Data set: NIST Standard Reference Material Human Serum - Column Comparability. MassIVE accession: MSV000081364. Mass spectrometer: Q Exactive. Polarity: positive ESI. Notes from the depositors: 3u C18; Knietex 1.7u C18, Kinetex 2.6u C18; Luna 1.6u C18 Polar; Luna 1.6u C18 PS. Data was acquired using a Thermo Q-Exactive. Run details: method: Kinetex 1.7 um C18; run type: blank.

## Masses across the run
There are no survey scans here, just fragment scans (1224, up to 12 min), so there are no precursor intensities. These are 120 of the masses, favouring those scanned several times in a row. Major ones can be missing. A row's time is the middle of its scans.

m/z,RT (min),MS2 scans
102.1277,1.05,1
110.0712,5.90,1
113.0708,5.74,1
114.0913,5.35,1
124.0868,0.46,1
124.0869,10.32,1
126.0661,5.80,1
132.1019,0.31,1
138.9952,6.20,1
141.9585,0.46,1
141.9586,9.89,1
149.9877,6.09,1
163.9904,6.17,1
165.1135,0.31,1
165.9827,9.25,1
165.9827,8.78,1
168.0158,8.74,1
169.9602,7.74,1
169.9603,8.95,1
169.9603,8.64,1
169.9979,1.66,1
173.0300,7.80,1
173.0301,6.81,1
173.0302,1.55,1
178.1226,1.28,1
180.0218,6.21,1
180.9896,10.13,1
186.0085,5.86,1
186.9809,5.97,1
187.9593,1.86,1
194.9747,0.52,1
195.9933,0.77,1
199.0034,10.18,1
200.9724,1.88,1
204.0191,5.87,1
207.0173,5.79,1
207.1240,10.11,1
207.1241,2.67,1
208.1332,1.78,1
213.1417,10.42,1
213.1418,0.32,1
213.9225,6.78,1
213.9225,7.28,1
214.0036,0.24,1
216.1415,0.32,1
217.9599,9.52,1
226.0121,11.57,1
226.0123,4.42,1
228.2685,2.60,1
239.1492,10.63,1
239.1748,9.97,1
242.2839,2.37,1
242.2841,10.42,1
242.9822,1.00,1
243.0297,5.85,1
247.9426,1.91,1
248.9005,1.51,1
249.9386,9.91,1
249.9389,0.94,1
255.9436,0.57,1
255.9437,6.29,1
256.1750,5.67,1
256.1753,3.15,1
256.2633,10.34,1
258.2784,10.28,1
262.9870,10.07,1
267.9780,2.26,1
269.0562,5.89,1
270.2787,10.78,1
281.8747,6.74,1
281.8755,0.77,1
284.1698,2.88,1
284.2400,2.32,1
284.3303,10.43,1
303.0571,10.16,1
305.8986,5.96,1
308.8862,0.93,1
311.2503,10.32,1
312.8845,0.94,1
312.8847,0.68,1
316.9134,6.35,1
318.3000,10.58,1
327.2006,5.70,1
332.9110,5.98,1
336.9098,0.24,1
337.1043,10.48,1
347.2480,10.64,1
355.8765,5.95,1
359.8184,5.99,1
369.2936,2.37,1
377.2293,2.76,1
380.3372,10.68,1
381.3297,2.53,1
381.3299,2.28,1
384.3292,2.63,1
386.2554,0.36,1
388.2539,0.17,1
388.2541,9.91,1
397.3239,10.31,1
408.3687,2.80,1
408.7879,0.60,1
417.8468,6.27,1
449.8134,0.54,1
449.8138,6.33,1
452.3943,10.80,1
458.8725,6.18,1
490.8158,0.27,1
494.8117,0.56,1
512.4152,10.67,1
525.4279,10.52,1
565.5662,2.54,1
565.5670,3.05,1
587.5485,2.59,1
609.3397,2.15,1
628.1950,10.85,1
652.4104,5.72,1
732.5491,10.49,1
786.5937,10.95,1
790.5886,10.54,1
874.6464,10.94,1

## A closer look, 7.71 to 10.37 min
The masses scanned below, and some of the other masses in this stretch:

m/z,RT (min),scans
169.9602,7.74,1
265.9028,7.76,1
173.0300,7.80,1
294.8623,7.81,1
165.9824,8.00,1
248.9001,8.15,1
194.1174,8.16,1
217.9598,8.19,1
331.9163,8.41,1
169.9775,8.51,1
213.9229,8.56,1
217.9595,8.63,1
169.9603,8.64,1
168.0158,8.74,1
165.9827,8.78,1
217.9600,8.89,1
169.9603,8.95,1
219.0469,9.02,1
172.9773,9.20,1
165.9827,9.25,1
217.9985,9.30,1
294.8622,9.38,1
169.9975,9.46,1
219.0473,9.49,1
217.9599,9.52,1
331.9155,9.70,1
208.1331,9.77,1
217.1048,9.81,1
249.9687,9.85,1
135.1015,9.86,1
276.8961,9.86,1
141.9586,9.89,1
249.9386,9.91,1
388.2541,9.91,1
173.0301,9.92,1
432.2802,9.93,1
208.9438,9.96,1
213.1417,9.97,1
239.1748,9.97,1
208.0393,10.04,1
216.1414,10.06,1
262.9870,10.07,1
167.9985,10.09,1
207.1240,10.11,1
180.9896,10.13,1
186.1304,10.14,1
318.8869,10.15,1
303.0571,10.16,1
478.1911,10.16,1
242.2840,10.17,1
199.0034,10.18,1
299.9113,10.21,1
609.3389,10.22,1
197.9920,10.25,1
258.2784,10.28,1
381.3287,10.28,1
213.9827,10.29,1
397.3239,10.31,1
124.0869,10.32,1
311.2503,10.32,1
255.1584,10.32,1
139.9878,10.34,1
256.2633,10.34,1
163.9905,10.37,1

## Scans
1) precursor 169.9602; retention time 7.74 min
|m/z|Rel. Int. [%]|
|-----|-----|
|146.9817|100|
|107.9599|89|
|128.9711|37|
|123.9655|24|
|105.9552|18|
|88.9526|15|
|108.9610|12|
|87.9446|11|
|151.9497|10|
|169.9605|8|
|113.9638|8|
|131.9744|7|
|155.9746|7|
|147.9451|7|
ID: Reads as inorganic or metal-containing ion.

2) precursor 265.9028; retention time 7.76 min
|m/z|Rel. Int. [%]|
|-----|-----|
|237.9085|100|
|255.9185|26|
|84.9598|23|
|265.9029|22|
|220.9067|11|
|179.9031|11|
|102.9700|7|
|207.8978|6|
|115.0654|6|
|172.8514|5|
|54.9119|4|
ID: Reads as inorganic or metal-containing ion.

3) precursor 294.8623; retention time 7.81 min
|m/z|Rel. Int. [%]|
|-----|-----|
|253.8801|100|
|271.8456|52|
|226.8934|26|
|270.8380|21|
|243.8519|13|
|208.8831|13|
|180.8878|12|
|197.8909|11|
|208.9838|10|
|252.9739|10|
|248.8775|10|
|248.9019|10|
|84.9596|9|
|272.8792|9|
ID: Reads as inorganic or metal-containing ion.

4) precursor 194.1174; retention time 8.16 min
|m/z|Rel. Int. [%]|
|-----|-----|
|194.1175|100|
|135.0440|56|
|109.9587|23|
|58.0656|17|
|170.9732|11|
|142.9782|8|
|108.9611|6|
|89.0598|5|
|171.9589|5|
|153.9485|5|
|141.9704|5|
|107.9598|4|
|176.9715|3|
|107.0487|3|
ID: Composition C11H16NO2+; not identified further.
Structure candidates, most likely first:
  0.06 4-[2-(methylamino)propyl]benzoic acid, CNC(C)Cc1ccc(C(=O)O)cc1 as [M+H]+
  0.06 3,4-Methylenedioxy-N-methylamphetamine (MDMA), CNC(C)Cc1ccc2c(c1)OCO2 as [M+H]+
  0.05 (4-carboxyphenyl)methyl-trimethylazanium, C[N+](C)(C)Cc1ccc(C(=O)O)cc1 as [M]+
  0.83 none of these
Annotated peaks:
  m/z 194.1175 C11H16NO2+ precursor
  m/z 135.0440 C8H7O2+ loss of C3H9N
  m/z 107.0487 C7H7O+ loss of C4H9NO
  m/z 58.0656 C3H8N+

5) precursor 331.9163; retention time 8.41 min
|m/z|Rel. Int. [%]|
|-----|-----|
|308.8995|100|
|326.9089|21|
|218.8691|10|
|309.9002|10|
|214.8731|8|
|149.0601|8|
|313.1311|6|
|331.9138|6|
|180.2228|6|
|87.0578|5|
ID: Reads as inorganic or metal-containing ion.

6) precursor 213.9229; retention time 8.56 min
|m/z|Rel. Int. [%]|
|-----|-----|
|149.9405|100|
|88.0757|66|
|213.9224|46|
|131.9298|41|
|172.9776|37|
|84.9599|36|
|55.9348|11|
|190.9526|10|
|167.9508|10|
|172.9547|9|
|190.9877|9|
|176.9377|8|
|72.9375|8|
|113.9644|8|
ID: Reads as inorganic or metal-containing ion.

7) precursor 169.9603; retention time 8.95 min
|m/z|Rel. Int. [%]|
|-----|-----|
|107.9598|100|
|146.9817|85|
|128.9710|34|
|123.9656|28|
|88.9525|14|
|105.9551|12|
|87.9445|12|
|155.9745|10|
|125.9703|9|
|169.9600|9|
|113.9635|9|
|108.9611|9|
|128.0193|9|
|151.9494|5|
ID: Reads as inorganic or metal-containing ion.

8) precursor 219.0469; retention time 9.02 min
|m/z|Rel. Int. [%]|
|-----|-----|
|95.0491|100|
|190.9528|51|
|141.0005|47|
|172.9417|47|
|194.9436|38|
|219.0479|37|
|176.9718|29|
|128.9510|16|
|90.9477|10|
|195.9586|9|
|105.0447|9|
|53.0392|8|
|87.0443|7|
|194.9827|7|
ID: Likely Diphenylsulfone, O=S(=O)(c1ccccc1)c1ccccc1 or a close isomer (C12H10O2S, [M+H]+).

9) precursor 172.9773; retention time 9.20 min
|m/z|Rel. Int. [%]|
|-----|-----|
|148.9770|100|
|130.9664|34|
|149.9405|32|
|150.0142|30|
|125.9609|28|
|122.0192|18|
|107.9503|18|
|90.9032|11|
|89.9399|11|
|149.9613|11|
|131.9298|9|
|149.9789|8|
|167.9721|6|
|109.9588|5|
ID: Reads as inorganic or metal-containing ion.

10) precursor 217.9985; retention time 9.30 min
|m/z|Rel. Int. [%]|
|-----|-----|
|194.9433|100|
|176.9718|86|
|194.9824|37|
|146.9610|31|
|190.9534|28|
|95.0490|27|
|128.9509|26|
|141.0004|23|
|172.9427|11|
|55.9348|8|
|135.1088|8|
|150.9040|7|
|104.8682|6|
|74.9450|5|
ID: Reads as inorganic or metal-containing ion.

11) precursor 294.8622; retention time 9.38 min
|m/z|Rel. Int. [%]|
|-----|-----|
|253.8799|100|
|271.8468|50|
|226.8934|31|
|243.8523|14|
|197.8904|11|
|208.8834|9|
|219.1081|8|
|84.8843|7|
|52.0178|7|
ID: Reads as inorganic or metal-containing ion.

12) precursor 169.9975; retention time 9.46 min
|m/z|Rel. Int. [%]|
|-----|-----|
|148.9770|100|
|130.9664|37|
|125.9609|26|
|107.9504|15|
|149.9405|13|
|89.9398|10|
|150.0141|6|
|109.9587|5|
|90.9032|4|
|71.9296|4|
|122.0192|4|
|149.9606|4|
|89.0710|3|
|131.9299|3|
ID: Reads as inorganic or metal-containing ion.

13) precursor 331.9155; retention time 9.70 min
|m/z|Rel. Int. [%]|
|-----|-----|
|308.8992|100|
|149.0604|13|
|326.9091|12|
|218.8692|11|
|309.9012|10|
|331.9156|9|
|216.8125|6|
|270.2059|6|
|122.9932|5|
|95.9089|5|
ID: Reads as inorganic or metal-containing ion.

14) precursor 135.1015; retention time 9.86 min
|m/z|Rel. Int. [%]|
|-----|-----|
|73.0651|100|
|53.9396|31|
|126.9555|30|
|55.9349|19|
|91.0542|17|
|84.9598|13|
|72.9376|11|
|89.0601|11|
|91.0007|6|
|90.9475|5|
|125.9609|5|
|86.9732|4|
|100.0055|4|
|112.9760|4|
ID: Likely 2-(2-Ethoxyethoxy)ethanol, CCOCCOCCO (C6H14O3, [M+H]+).

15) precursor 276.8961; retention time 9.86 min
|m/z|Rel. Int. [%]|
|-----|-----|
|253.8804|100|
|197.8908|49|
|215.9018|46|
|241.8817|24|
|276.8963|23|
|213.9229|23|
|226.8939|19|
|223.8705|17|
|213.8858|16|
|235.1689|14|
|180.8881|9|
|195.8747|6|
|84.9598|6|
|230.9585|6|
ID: Reads as inorganic or metal-containing ion.

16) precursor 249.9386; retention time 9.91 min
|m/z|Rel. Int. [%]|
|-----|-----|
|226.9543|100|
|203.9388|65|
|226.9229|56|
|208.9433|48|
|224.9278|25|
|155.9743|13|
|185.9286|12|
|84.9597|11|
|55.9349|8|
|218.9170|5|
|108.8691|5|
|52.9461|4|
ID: Reads as inorganic or metal-containing ion.

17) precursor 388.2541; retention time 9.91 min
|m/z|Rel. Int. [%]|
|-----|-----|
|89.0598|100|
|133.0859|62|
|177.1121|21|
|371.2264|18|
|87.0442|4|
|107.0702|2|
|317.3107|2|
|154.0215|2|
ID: Octaethylene glycol, OCCOCCOCCOCCOCCOCCOCCOCCO or a close isomer (C16H34O9, [M+NH4]+). Class: Organooxygen compounds.
Structure candidates for C16H34O9 [M+NH4]+, most likely first:
  0.45 Octaethylene glycol, OCCOCCOCCOCCOCCOCCOCCOCCO
  0.55 none of these
Annotated peaks:
  m/z 371.2264 C16H35O9+ loss of NH3
  m/z 177.1121 C8H17O4+
  m/z 133.0859 C6H13O3+
  m/z 89.0598 C4H9O2+
  m/z 87.0442 C4H7O2+

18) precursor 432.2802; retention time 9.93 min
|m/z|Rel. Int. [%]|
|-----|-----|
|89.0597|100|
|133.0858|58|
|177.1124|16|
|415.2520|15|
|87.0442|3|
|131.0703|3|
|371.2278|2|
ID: Nonaethylene glycol, OCCOCCOCCOCCOCCOCCOCCOCCOCCO or a close isomer (C18H38O10, [M+NH4]+). Class: Organooxygen compounds.
Structure candidates for C18H38O10 [M+NH4]+, most likely first:
  0.44 Nonaethylene glycol, OCCOCCOCCOCCOCCOCCOCCOCCOCCO
  0.56 none of these
Annotated peaks:
  m/z 415.2520 C18H39O10+ loss of NH3
  m/z 177.1124 C8H17O4+
  m/z 133.0858 C6H13O3+
  m/z 89.0597 C4H9O2+

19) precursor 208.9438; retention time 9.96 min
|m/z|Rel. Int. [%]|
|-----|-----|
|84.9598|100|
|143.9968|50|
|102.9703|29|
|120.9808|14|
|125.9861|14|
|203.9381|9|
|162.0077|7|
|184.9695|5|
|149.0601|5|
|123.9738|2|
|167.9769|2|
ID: Reads as inorganic or metal-containing ion.

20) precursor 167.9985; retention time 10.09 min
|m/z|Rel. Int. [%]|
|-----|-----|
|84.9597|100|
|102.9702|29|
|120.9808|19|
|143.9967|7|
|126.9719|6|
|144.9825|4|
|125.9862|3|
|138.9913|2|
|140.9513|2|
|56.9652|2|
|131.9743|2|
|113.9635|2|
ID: Reads as inorganic or metal-containing ion.

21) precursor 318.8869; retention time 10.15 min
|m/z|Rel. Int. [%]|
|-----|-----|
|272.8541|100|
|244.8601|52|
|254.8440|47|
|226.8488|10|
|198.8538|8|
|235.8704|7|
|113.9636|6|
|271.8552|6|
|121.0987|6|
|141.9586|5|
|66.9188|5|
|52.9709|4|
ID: Reads as inorganic or metal-containing ion.

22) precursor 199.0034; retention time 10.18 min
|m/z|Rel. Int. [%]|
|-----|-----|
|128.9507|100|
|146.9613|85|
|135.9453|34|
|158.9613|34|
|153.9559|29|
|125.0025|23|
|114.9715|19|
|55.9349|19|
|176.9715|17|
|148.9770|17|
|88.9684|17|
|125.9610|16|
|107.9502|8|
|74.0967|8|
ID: Reads as inorganic or metal-containing ion.

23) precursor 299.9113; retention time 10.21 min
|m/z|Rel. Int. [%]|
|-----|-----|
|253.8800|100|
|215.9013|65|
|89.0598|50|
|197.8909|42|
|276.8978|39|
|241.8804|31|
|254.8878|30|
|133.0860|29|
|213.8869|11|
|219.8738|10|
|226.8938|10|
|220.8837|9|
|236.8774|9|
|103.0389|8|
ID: Reads as inorganic or metal-containing ion.

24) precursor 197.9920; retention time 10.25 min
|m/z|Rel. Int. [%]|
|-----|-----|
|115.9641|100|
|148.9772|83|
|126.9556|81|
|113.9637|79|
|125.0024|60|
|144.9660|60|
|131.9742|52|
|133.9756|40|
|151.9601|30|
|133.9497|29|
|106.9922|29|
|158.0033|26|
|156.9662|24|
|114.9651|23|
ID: Reads as inorganic or metal-containing ion.

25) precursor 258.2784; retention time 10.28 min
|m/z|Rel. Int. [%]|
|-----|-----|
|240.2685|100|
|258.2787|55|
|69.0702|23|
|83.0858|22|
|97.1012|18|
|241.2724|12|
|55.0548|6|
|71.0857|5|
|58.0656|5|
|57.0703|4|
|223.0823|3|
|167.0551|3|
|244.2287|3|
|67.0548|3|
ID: Ion C16H36NO+, likely [M+H]+ of C16H35NO; structure open.
Structure candidates for C16H35NO [M+H]+, most likely first:
  0.22 1-aminohexadecan-2-ol, CCCCCCCCCCCCCCC(O)CN
  0.03 CCCCCCCCCCCCC(O)CCCN (in silico)
  0.75 none of these
Annotated peaks:
  m/z 258.2787 C16H36NO+ precursor
  m/z 240.2685 C16H34N+ loss of H2O
  m/z 97.1012 C7H13+
  m/z 83.0858 C6H11+
  m/z 71.0857 C5H11+
  m/z 69.0702 C5H9+
  m/z 58.0656 C3H8N+
  m/z 57.0703 C4H9+
  m/z 55.0548 C4H7+

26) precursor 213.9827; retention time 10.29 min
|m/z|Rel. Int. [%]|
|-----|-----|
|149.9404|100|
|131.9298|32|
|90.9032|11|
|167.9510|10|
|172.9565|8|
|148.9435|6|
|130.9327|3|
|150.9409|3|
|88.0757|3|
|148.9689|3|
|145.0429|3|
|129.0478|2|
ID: Reads as inorganic or metal-containing ion.

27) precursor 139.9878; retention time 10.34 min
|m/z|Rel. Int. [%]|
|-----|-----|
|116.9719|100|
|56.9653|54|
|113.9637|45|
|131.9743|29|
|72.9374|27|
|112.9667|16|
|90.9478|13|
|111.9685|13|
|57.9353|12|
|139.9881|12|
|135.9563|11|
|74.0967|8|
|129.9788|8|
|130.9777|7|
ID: Reads as inorganic or metal-containing ion.

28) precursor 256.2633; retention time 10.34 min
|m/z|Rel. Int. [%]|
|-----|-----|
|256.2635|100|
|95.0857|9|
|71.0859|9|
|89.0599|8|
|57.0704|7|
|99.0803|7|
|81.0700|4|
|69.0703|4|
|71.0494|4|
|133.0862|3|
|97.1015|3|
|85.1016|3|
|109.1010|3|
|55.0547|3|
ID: Composition C16H34NO+; not identified further.
Annotated peaks:
  m/z 256.2635 C16H34NO+ precursor
  m/z 109.1010 C8H13+
  m/z 99.0803 C6H11O+
  m/z 97.1015 C7H13+
  m/z 95.0857 C7H11+
  m/z 85.1016 C6H13+
  m/z 81.0700 C6H9+
  m/z 71.0859 C5H11+
  m/z 71.0494 C4H7O+
  m/z 69.0703 C5H9+
  m/z 57.0704 C4H9+
  m/z 55.0547 C4H7+

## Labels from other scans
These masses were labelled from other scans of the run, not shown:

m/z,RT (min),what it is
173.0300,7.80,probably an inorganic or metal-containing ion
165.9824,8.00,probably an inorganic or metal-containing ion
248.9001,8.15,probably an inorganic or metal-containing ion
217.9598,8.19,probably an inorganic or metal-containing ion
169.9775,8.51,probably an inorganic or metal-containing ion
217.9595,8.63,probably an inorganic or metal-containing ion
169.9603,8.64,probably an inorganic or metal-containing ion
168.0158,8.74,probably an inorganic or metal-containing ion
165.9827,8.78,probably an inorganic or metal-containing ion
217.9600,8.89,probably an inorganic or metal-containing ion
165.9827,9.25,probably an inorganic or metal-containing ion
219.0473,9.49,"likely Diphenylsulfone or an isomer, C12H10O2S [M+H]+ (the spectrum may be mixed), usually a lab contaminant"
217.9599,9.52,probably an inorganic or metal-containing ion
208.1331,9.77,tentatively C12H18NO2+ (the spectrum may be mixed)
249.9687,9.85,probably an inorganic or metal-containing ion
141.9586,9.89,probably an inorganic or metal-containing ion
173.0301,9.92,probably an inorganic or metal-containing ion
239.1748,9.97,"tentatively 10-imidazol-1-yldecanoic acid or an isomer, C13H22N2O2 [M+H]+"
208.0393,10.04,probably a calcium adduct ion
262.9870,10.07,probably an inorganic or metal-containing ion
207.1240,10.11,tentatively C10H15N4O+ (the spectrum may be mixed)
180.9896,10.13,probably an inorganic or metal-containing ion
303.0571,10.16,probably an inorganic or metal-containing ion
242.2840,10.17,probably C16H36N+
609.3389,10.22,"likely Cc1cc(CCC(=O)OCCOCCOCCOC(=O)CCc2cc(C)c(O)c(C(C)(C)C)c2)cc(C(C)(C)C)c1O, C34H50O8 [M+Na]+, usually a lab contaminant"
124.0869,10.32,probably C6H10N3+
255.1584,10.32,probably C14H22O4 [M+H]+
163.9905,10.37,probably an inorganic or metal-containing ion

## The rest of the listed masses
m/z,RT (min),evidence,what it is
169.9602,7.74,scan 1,probably an inorganic or metal-containing ion
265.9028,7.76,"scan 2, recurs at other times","probably an inorganic or metal-containing ion (perhaps background, or a peak's tail)"
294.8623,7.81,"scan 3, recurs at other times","probably an inorganic or metal-containing ion (perhaps background, or a peak's tail)"
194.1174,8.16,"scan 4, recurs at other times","C11H16NO2+ (perhaps background, or a peak's tail)"
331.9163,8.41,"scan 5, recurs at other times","probably an inorganic or metal-containing ion (perhaps background, or a peak's tail)"
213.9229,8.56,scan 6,probably an inorganic or metal-containing ion
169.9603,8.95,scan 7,probably an inorganic or metal-containing ion
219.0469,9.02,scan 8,"likely Diphenylsulfone or an isomer, C12H10O2S [M+H]+, usually a lab contaminant"
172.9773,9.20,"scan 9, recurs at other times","probably an inorganic or metal-containing ion (perhaps background, or a peak's tail)"
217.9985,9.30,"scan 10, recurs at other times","probably an inorganic or metal-containing ion (perhaps background, or a peak's tail)"
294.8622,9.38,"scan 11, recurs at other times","probably an inorganic or metal-containing ion (perhaps background, or a peak's tail)"
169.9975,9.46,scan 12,probably an inorganic or metal-containing ion
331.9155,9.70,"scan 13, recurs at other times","probably an inorganic or metal-containing ion (perhaps background, or a peak's tail)"
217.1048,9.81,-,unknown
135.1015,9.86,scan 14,"likely 2-(2-Ethoxyethoxy)ethanol, C6H14O3 [M+H]+, usually a lab contaminant"
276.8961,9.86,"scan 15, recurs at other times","probably an inorganic or metal-containing ion (perhaps background, or a peak's tail)"
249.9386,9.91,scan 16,probably an inorganic or metal-containing ion
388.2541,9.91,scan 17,"Octaethylene glycol or an isomer, C16H34O9 [M+NH4]+, usually a lab contaminant"
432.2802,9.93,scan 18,"Nonaethylene glycol or an isomer, C18H38O10 [M+NH4]+, usually a lab contaminant"
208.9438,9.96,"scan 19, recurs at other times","probably an inorganic or metal-containing ion (perhaps background, or a peak's tail)"
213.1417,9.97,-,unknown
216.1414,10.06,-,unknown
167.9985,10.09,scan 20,probably an inorganic or metal-containing ion
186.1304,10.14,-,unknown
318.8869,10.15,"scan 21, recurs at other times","probably an inorganic or metal-containing ion (perhaps background, or a peak's tail)"
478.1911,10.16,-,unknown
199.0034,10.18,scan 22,probably an inorganic or metal-containing ion
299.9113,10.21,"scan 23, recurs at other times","probably an inorganic or metal-containing ion (perhaps background, or a peak's tail)"
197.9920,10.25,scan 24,probably an inorganic or metal-containing ion
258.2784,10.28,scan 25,probably C16H35NO [M+H]+
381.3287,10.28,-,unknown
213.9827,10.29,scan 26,probably an inorganic or metal-containing ion
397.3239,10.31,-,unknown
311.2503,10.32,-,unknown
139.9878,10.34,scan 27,probably an inorganic or metal-containing ion
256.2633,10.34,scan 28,C16H34NO+